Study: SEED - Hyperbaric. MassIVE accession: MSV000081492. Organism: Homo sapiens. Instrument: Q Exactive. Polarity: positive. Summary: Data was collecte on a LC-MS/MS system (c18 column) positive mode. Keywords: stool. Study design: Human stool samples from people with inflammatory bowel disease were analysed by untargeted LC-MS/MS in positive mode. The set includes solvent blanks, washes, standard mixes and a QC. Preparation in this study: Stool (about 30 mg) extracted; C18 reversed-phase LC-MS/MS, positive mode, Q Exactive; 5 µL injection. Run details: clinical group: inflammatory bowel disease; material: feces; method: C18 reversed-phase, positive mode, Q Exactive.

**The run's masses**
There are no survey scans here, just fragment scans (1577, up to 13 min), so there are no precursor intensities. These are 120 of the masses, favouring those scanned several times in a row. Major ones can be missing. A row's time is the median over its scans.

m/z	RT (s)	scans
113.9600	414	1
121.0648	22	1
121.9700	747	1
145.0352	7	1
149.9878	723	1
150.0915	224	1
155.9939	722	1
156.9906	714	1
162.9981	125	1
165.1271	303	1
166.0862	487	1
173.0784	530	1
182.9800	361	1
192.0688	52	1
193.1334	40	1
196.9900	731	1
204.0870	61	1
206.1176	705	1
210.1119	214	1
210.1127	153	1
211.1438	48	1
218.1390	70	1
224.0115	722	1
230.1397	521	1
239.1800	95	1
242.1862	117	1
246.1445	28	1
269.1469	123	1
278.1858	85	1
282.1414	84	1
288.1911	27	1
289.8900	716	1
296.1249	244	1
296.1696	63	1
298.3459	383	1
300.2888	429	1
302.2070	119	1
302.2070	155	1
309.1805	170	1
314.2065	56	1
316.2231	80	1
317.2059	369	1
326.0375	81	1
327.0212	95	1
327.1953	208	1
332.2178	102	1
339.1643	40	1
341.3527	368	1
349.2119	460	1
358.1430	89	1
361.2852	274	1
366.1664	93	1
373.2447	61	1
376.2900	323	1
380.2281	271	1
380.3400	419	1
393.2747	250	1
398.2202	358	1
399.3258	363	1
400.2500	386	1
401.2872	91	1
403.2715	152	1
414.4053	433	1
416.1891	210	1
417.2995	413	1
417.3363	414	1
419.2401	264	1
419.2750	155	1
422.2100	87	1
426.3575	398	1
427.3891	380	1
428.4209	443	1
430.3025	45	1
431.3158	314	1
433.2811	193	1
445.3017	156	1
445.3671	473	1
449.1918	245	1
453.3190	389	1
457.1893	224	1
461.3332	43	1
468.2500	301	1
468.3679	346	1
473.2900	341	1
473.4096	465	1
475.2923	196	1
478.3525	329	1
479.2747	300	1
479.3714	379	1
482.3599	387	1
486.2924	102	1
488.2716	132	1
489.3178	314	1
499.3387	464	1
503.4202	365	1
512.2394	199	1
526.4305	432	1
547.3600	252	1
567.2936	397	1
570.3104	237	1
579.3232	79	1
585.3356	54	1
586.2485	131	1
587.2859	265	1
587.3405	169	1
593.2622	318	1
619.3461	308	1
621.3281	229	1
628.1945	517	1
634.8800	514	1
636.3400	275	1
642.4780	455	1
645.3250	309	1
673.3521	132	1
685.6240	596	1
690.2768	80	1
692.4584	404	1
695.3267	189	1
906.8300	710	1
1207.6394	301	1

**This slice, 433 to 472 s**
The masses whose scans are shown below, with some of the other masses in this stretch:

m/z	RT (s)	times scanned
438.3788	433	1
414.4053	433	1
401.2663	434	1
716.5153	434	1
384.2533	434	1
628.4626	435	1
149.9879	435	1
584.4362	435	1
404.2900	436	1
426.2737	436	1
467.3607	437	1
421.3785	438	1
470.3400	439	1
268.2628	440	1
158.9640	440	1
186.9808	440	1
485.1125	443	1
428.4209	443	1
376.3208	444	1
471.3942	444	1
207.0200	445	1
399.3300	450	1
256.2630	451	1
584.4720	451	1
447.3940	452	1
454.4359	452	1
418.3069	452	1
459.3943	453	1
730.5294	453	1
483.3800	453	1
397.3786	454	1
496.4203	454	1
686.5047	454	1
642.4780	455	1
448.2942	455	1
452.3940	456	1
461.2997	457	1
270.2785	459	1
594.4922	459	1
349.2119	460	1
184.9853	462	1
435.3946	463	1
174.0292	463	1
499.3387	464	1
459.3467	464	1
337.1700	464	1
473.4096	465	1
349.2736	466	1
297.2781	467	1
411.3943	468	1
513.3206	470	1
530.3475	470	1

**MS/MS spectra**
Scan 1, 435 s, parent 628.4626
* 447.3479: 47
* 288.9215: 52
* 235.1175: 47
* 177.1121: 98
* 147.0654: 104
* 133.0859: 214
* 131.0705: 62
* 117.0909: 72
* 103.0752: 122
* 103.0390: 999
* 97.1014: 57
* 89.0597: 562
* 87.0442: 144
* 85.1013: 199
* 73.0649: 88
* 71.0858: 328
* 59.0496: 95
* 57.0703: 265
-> [M+NH4]+ of C31H62O11; a weak lead is CCCCCCCCCCCCCOCCOCCOCCOCCOCCOCCOCCOCCOCC(=O)O or something close to it. Likely class: Carboxylic acids and derivatives.
Fragment ions: 57.0703 C4H9+; 59.0496 C3H7O+; 71.0858 C5H11+; 73.0649 C4H9O+; 85.1013 C6H13+; 87.0442 C4H7O2+; 89.0597 C4H9O2+; 97.1014 C7H13+; 103.0390 C4H7O3+; 103.0752 C5H11O2+; 117.0909 C6H13O2+; 131.0705 C6H11O3+; 133.0859 C6H13O3+; 147.0654 C6H11O4+; 177.1121 C8H17O4+; 235.1175 C10H19O6+

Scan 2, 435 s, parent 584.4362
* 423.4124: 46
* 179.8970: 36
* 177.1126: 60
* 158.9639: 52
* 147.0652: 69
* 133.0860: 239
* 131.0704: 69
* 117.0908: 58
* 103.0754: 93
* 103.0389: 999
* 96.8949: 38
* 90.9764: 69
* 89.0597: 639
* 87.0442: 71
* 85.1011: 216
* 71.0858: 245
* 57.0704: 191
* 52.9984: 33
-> Ion C29H62NO10+, likely [M+NH4]+ of C29H58O10; structure open. Likely class: Carboxylic acids and derivatives.
Ranked candidates for C29H58O10 [M+NH4]+: CCCCCCCCCCCCCOCCOCCOCCOCCOCCOCCOCCOCC(=O)O, p=0.50; other, p=0.50
Fragment ions: 57.0704 C4H9+; 71.0858 C5H11+; 85.1011 C6H13+; 87.0442 C4H7O2+; 89.0597 C4H9O2+; 103.0389 C4H7O3+; 103.0754 C5H11O2+; 117.0908 C6H13O2+; 131.0704 C6H11O3+; 133.0860 C6H13O3+; 147.0652 C6H11O4+; 177.1126 C8H17O4+

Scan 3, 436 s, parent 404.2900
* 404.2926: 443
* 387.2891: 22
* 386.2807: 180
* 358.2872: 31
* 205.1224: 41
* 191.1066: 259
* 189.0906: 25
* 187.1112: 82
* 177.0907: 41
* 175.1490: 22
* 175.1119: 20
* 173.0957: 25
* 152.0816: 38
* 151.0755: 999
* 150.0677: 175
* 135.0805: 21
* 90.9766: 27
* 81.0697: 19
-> Formula C23H37N3O3 ([M+H]+), rings plus double bonds: 7. No structure assigned.
Fragment ions: 150.0677 C9H10O2+•; 151.0755 C9H11O2+; 177.0907 C11H13O2+; 187.1112 C13H15O+; 191.1066 C12H15O2+; 205.1224 C13H17O2+ (loss of C10H21N3O); 386.2807 C23H36N3O2+ (loss of H2O); 404.2926 C23H38N3O3+ (precursor)

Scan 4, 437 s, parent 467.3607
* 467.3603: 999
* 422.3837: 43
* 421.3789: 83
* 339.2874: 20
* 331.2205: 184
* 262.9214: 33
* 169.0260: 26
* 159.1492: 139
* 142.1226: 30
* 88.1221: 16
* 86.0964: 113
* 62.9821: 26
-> Low-mass fragments fit 159.1492 C8H19N2O+, 142.1226 C8H16NO+, 86.0964 C5H12N+. Often a marker: 86.0964 (leucine or isoleucine immonium); isomers are possible.

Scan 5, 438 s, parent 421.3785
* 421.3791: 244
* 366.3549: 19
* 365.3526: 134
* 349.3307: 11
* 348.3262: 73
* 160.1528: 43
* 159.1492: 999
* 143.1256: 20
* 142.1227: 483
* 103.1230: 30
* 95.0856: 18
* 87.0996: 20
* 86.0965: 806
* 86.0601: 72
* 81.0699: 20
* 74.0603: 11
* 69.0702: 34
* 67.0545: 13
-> Ion C26H49N2O2+, likely [M+H]+ of C26H48N2O2; structure open.
Fragment ions: 86.0601 C4H8NO+; 86.0965 C5H12N+; 142.1227 C8H16NO+; 159.1492 C8H19N2O+; 348.3262 C23H42NO+ (loss of C3H7NO); 365.3526 C23H45N2O+ (loss of C3H4O); 421.3791 C26H49N2O2+ (precursor)

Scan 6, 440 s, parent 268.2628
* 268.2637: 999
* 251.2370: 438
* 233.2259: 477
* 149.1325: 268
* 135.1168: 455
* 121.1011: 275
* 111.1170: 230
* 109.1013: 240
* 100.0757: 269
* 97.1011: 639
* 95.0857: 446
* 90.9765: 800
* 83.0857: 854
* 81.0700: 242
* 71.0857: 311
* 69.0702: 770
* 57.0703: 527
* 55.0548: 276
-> A weak lead: FA 17:1 amide, C17H33NO, [M+H]+.
Fragment ions: 55.0548 C4H7+; 57.0703 C4H9+; 69.0702 C5H9+ (loss of C12H25NO); 71.0857 C5H11+ (loss of C12H23NO); 81.0700 C6H9+ (loss of C11H25NO); 83.0857 C6H11+ (loss of C11H23NO); 95.0857 C7H11+ (loss of C10H23NO); 97.1011 C7H13+ (loss of C10H21NO); 100.0757 C5H10NO+ (loss of C12H24); 109.1013 C8H13+ (loss of C9H21NO); 111.1170 C8H15+ (loss of C9H19NO); 121.1011 C9H13+; 135.1168 C10H15+; 233.2259 C17H29+ (loss of H2O + NH3); 251.2370 C17H31O+ (loss of NH3); 268.2637 C17H34NO+ (precursor)

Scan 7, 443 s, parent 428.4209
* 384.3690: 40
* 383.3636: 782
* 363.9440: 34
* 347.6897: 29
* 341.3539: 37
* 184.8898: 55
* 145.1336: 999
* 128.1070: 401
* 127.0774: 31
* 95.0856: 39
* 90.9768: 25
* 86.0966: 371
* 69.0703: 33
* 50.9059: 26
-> Ion C25H54N3O2+, likely [M+NH4]+ of C25H50N2O2; structure open.
Ranked candidates for C25H50N2O2 [M+NH4]+: CCCCCCCCCCCCCCCCCC(=O)NCCCCCNC(C)=O (in silico), p=0.21; other, p=0.79
Fragment ions: 86.0966 C5H12N+; 128.1070 C7H14NO+; 145.1336 C7H17N2O+; 383.3636 C23H47N2O2+ (loss of C2H7N)

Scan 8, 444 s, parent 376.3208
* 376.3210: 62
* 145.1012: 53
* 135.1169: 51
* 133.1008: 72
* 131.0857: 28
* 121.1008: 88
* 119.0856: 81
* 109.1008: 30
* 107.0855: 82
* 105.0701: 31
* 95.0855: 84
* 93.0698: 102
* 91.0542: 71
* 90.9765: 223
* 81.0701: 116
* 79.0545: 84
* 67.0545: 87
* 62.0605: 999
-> Level 3: NAE 22:4 | C24H41NO2 | [M+H]+.
Fragment ions: 62.0605 C2H8NO+; 67.0545 C5H7+; 79.0545 C6H7+; 81.0701 C6H9+; 91.0542 C7H7+; 93.0698 C7H9+; 95.0855 C7H11+; 107.0855 C8H11+; 119.0856 C9H11+; 121.1008 C9H13+; 133.1008 C10H13+; 135.1169 C10H15+; 145.1012 C11H13+; 376.3210 C24H42NO2+ (precursor)

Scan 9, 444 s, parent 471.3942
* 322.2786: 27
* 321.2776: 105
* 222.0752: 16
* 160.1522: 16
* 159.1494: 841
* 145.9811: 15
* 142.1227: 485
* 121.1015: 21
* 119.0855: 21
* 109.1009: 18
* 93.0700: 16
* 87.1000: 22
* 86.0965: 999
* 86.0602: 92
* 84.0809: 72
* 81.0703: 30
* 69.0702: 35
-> Ion formula probably C30H51N2O2+.
Fragment ions: 84.0809 C5H10N+; 86.0602 C4H8NO+; 86.0965 C5H12N+; 142.1227 C8H16NO+; 159.1494 C8H19N2O+; 321.2776 C21H37O2+ (loss of C9H14N2)

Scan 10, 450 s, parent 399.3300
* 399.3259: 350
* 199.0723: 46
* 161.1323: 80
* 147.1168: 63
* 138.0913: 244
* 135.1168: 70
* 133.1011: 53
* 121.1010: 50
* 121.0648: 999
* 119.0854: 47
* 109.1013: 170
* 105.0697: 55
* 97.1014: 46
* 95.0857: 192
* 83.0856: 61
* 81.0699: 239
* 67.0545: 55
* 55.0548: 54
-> Low-mass fragments fit 161.1323 C12H17+, 147.1168 C11H15+, 138.0913 C8H12NO+, 135.1168 C10H15+, 133.1011 C10H13+, 121.0648 C8H9O+, 109.1013 C8H13+, 105.0697 C8H9+, 95.0857 C7H11+, 83.0856 C6H11+, 81.0699 C6H9+, 67.0545 C5H7+, 55.0548 C4H7+.

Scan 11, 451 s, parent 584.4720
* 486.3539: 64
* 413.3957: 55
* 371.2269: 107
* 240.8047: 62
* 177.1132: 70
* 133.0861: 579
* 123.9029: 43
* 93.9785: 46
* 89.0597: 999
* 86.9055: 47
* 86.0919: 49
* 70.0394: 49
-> [M+NH4]+ of C30H62O9; a weak lead is CCCCCCCCCCCCCCOCCOCCOCCOCCOCCOCCOCCOCCO or something close to it. Likely class: Organooxygen compounds.
Fragment ions: 89.0597 C4H9O2+; 133.0861 C6H13O3+; 371.2269 C16H35O9+

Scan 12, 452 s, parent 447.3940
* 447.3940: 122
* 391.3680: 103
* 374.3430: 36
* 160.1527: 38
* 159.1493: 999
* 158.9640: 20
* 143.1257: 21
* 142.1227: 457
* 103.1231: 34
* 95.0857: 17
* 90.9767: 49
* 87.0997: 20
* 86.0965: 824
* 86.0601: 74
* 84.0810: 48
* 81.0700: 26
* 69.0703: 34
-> Ion formula probably C28H51N2O2+.
Fragment ions: 84.0810 C5H10N+; 86.0601 C4H8NO+; 86.0965 C5H12N+; 142.1227 C8H16NO+; 159.1493 C8H19N2O+; 391.3680 C25H47N2O+ (loss of C3H4O); 447.3940 C28H51N2O2+ (precursor)

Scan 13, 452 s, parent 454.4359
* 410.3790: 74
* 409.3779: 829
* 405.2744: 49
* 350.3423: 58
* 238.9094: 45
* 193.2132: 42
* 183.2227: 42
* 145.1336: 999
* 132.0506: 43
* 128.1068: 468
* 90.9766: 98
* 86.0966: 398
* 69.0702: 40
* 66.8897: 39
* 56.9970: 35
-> Ranked ion formulas (unconfirmed): C27H56N3O2+ 0.46. Precursor loses C2H7N to 409.3779. Low-mass fragments fit 145.1336 C7H17N2O+, 128.1068 C7H14NO+, 86.0966 C5H12N+. Often a marker: 86.0966 (leucine or isoleucine immonium); isomers are possible.

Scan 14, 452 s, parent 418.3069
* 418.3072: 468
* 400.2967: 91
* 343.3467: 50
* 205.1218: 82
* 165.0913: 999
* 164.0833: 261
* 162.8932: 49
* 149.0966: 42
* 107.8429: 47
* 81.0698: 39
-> Ion formula probably C24H45KNO2+. Another ion of the same compound would help confirm this.
Fragment ions: 149.0966 C10H13O+; 164.0833 C8H15KN+; 165.0913 C10H13O2+; 400.2967 C24H43KNO+ (loss of H2O); 418.3072 C24H45KNO2+ (precursor)

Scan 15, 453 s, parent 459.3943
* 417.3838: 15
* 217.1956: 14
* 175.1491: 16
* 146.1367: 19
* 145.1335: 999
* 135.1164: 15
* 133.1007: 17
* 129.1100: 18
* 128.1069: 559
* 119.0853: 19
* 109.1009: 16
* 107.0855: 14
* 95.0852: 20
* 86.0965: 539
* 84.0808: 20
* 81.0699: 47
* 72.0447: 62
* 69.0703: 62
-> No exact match. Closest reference: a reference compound, CC(=O)NCCCCCNC1CCC2(C)C(CCC3C2CCC2(C)C(C(C)CCC(=O)O)CCC32)C1 ([M+H]+ 503.4207), shifted by -44.0262 (-C2H4O). Ion C29H51N2O2+, neutral C29H50N2O2. The scaffold is a hypothesis.
Fragment ions: 81.0699 C6H9+; 84.0808 C5H10N+; 86.0965 C5H12N+; 95.0852 C7H11+; 107.0855 C8H11+; 109.1009 C8H13+; 128.1069 C7H14NO+; 133.1007 C10H13+; 135.1164 C10H15+; 145.1335 C7H17N2O+

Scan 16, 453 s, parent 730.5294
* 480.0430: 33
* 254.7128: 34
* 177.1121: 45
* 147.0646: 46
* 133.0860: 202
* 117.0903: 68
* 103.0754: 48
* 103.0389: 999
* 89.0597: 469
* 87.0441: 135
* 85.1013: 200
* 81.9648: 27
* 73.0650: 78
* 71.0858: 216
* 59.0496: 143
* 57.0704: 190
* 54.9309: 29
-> Ion C36H76NO13+, likely [M+NH4]+ of C36H72O13; structure open. Likely class: Carboxylic acids and derivatives.
Fragment ions: 57.0704 C4H9+; 59.0496 C3H7O+; 71.0858 C5H11+; 73.0650 C4H9O+; 85.1013 C6H13+; 87.0441 C4H7O2+; 89.0597 C4H9O2+; 103.0389 C4H7O3+; 103.0754 C5H11O2+; 117.0903 C6H13O2+; 133.0860 C6H13O3+; 147.0646 C6H11O4+; 177.1121 C8H17O4+

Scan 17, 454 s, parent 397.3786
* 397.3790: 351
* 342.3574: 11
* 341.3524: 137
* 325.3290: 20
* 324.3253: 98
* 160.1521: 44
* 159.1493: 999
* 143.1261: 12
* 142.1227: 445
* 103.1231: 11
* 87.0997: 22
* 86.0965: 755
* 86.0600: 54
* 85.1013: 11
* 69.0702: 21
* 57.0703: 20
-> Ion C24H49N2O2+, likely [M+H]+ of C24H48N2O2; structure open.
Ranked candidates for C24H48N2O2 [M+H]+: CCCCCCCCCCCCCCCC(=O)NCCCCCNC(=O)CC (in silico), p=0.13; other, p=0.87
Fragment ions: 86.0600 C4H8NO+; 86.0965 C5H12N+; 142.1227 C8H16NO+; 159.1493 C8H19N2O+; 324.3253 C21H42NO+ (loss of C3H7NO); 341.3524 C21H45N2O+ (loss of C3H4O); 397.3790 C24H49N2O2+ (precursor)

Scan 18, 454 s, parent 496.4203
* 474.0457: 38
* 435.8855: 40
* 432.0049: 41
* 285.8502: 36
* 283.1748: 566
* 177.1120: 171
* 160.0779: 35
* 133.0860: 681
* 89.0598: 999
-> Ion C26H58NO7+, likely [M+NH4]+ of C26H54O7; structure open. Likely class: Organooxygen compounds.
Fragment ions: 283.1748 C12H27O7+

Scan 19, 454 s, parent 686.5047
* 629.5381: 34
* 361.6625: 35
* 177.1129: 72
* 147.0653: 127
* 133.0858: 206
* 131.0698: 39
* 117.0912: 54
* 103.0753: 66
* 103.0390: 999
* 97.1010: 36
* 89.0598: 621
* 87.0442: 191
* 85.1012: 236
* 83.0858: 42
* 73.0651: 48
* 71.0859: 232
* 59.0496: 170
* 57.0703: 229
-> [M+NH4]+ of C34H68O12; a weak lead is CCCCCCCCCCCCCCOCCOCCOCCOCCOCCOCCOCCOCCOCCOCC(=O)O or something close to it. Likely class: Carboxylic acids and derivatives.
Fragment ions: 57.0703 C4H9+; 59.0496 C3H7O+; 71.0859 C5H11+; 73.0651 C4H9O+; 83.0858 C6H11+; 85.1012 C6H13+; 87.0442 C4H7O2+; 89.0598 C4H9O2+; 103.0390 C4H7O3+; 103.0753 C5H11O2+; 117.0912 C6H13O2+; 133.0858 C6H13O3+; 147.0653 C6H11O4+; 177.1129 C8H17O4+

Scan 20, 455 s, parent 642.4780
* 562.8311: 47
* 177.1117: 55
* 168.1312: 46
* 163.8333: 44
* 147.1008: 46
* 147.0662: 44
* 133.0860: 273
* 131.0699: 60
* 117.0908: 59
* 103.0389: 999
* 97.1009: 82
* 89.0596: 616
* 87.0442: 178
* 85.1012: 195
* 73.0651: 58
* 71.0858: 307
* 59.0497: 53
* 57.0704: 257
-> [M+NH4]+ of C32H64O11; a weak lead is CCCCCCCCCCCCCCOCCOCCOCCOCCOCCOCCOCCOCCOCC(=O)O or something close to it. Likely class: Carboxylic acids and derivatives.
Fragment ions: 57.0704 C4H9+; 59.0497 C3H7O+; 71.0858 C5H11+; 73.0651 C4H9O+; 85.1012 C6H13+; 87.0442 C4H7O2+; 89.0596 C4H9O2+; 97.1009 C7H13+; 103.0389 C4H7O3+; 117.0908 C6H13O2+; 131.0699 C6H11O3+; 133.0860 C6H13O3+; 147.0662 C6H11O4+; 147.1008 C7H15O3+; 177.1117 C8H17O4+

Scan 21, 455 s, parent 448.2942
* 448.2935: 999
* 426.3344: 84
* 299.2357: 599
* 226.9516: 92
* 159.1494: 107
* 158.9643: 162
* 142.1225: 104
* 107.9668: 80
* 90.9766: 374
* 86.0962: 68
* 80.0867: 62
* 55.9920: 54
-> Low-mass fragments fit 159.1494 C8H19N2O+, 142.1225 C8H16NO+, 86.0962 C5H12N+.

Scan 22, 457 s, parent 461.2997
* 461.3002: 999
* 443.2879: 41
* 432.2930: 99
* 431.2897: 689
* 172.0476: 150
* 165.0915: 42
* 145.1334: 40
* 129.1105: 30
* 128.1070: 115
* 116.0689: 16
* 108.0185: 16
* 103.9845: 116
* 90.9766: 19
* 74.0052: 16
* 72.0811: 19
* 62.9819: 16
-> Precursor loses CH2O to 431.2897. Low-mass fragments fit 165.0915 C10H13O2+, 145.1334 C7H17N2O+, 128.1070 C7H14NO+.

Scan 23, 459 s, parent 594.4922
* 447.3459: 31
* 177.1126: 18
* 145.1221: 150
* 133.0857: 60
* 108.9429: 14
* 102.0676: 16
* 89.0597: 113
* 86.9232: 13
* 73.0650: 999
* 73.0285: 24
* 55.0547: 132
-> Ion formula probably C32H68NO8+.
Ranked candidates for C32H64O8 [M+NH4]+: 1,6,11,16,21,26,31,36-octaoxacyclotetracontane, C1CCOCCCCOCCCCOCCCCOCCCCOCCCCOCCCCOCCCCOC1, p=0.32; other, p=0.68
Fragment ions: 55.0547 C4H7+; 73.0650 C4H9O+; 145.1221 C8H17O2+

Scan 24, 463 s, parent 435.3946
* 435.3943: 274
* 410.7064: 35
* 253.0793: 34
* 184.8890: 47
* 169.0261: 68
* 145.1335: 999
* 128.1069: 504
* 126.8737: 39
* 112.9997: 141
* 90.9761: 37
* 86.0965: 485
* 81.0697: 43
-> Ranked ion formulas (unconfirmed): C27H51N2O2+ 0.72. If right, neutral C27H50N2O2, [M+H]+. Under C27H51N2O2+: assigned product ions: 145.1335 C7H17N2O+, 128.1069 C7H14NO+, 86.0965 C5H12N+, 81.0697 C6H9+.

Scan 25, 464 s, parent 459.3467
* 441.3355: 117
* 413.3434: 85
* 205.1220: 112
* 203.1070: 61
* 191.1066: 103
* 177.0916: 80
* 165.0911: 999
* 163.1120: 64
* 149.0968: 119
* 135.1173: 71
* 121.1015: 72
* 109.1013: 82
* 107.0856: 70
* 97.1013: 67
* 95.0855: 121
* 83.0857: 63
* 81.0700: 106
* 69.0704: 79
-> Composition C29H47O4+; not identified further. Likely class: Prenol lipids.
Fragment ions: 69.0704 C5H9+; 81.0700 C6H9+; 83.0857 C6H11+; 95.0855 C7H11+; 97.1013 C7H13+; 107.0856 C8H11+; 109.1013 C8H13+; 121.1015 C9H13+; 135.1173 C10H15+; 149.0968 C10H13O+; 163.1120 C11H15O+; 165.0911 C10H13O2+; 177.0916 C11H13O2+; 191.1066 C12H15O2+; 203.1070 C13H15O2+; 205.1220 C13H17O2+; 441.3355 C29H45O3+ (loss of H2O)

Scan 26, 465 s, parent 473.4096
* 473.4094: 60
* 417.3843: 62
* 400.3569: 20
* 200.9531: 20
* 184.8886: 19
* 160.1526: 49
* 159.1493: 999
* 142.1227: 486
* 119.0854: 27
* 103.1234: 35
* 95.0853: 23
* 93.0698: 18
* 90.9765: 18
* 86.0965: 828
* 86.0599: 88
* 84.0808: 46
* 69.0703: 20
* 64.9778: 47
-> Ion formula probably C30H53N2O2+.
Fragment ions: 84.0808 C5H10N+; 86.0599 C4H8NO+; 86.0965 C5H12N+; 142.1227 C8H16NO+; 159.1493 C8H19N2O+; 417.3843 C27H49N2O+ (loss of C3H4O); 473.4094 C30H53N2O2+ (precursor)

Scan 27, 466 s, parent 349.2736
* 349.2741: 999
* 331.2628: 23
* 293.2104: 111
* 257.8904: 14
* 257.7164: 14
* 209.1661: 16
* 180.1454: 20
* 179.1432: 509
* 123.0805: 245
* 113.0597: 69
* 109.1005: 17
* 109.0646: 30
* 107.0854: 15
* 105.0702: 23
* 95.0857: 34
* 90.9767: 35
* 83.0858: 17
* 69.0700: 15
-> Composition C22H37O3+; not identified further.
Fragment ions: 95.0857 C7H11+; 105.0702 C8H9+; 109.0646 C7H9O+; 113.0597 C6H9O2+; 123.0805 C8H11O+; 179.1432 C12H19O+ (loss of C10H18O2); 293.2104 C18H29O3+ (loss of C4H8); 331.2628 C22H35O2+ (loss of H2O); 349.2741 C22H37O3+ (precursor)

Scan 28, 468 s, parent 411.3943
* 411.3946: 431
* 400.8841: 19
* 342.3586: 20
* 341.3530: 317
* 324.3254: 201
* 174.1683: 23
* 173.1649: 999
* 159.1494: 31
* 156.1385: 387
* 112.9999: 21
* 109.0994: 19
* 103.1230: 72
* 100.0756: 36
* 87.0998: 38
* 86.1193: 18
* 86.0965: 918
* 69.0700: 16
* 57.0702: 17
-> Ion C25H51N2O2+, likely [M+H]+ of C25H50N2O2; structure open. Likely class: Fatty Acyls.
Ranked candidates for C25H50N2O2 [M+H]+: CCCCCCCCCCCCCCCC(=O)NCCCCCNC(=O)CCC (in silico), p=0.20; other, p=0.80
Fragment ions: 86.0965 C5H12N+; 103.1230 C5H15N2+; 156.1385 C9H18NO+; 173.1649 C9H21N2O+; 324.3254 C21H42NO+ (loss of C4H9NO); 341.3530 C21H45N2O+ (loss of C4H6O); 411.3946 C25H51N2O2+ (precursor)

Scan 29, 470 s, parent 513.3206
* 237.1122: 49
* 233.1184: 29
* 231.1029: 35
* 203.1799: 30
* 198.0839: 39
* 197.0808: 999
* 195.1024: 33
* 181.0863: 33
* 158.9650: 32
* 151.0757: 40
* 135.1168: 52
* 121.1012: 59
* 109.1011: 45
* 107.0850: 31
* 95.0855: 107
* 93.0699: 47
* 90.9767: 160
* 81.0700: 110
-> Low-mass fragments fit 135.1168 C10H15+, 121.1012 C9H13+, 95.0855 C7H11+, 81.0700 C6H9+.

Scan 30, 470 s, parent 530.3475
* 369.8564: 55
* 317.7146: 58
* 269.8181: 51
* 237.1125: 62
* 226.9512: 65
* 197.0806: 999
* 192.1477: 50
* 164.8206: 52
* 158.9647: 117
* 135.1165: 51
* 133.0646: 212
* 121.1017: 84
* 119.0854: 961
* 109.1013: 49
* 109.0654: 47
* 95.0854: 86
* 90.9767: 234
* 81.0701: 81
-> Ranked ion formulas (unconfirmed): C31H48NO6+ 0.69. Under C31H48NO6+: fragments: 237.1125 C13H17O4+, 197.0806 C10H13O4+, 135.1165 C10H15+, 133.0646 C9H9O+, 121.1017 C9H13+, 119.0854 C9H11+, 109.1013 C8H13+, 109.0654 C7H9O+, 95.0854 C7H11+, 81.0701 C6H9+.

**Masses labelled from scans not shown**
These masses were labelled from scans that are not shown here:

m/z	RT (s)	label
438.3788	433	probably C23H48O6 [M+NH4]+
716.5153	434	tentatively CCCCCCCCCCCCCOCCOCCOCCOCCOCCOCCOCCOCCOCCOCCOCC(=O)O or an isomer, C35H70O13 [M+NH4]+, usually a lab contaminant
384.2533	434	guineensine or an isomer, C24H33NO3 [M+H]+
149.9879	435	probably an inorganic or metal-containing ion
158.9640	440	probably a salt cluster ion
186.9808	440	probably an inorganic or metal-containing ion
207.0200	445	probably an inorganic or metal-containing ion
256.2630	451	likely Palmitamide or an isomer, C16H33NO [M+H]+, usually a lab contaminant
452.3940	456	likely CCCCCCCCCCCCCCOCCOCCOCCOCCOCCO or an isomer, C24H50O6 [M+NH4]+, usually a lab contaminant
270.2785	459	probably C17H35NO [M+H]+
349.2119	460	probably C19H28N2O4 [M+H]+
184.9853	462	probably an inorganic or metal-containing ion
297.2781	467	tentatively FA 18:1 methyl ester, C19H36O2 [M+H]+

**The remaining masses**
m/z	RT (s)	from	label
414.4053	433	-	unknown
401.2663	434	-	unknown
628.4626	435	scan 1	tentatively CCCCCCCCCCCCCOCCOCCOCCOCCOCCOCCOCCOCCOCC(=O)O or an isomer, C31H62O11 [M+NH4]+, usually a lab contaminant
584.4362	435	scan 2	probably C29H58O10 [M+NH4]+
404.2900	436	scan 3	probably C23H37N3O3 [M+H]+
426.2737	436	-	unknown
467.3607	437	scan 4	unknown
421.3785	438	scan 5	probably C26H48N2O2 [M+H]+
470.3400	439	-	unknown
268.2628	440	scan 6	tentatively FA 17:1 amide, C17H33NO [M+H]+, usually a lab contaminant
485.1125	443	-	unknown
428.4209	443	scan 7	probably C25H50N2O2 [M+NH4]+
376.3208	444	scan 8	NAE 22:4, C24H41NO2 [M+H]+
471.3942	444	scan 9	tentatively C30H51N2O2+
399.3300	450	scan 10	unknown
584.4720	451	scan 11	tentatively CCCCCCCCCCCCCCOCCOCCOCCOCCOCCOCCOCCOCCO or an isomer, C30H62O9 [M+NH4]+, usually a lab contaminant
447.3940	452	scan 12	tentatively C28H51N2O2+
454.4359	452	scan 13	unknown
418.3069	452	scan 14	tentatively C24H45KNO2+
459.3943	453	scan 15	probably C29H50N2O2 [M+H]+
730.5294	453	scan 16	probably C36H72O13 [M+NH4]+
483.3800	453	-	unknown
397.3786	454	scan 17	probably C24H48N2O2 [M+H]+
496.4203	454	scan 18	probably C26H54O7 [M+NH4]+
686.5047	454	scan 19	tentatively CCCCCCCCCCCCCCOCCOCCOCCOCCOCCOCCOCCOCCOCCOCC(=O)O or an isomer, C34H68O12 [M+NH4]+, usually a lab contaminant
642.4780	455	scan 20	tentatively CCCCCCCCCCCCCCOCCOCCOCCOCCOCCOCCOCCOCCOCC(=O)O or an isomer, C32H64O11 [M+NH4]+, usually a lab contaminant
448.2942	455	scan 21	unknown
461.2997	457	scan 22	unknown
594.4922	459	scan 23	tentatively C32H68NO8+
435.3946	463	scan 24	unknown
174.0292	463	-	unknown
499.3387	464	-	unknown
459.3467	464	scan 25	C29H47O4+
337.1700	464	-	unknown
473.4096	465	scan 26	tentatively C30H53N2O2+
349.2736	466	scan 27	C22H37O3+
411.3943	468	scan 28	probably C25H50N2O2 [M+H]+
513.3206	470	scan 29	unknown
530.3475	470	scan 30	unknown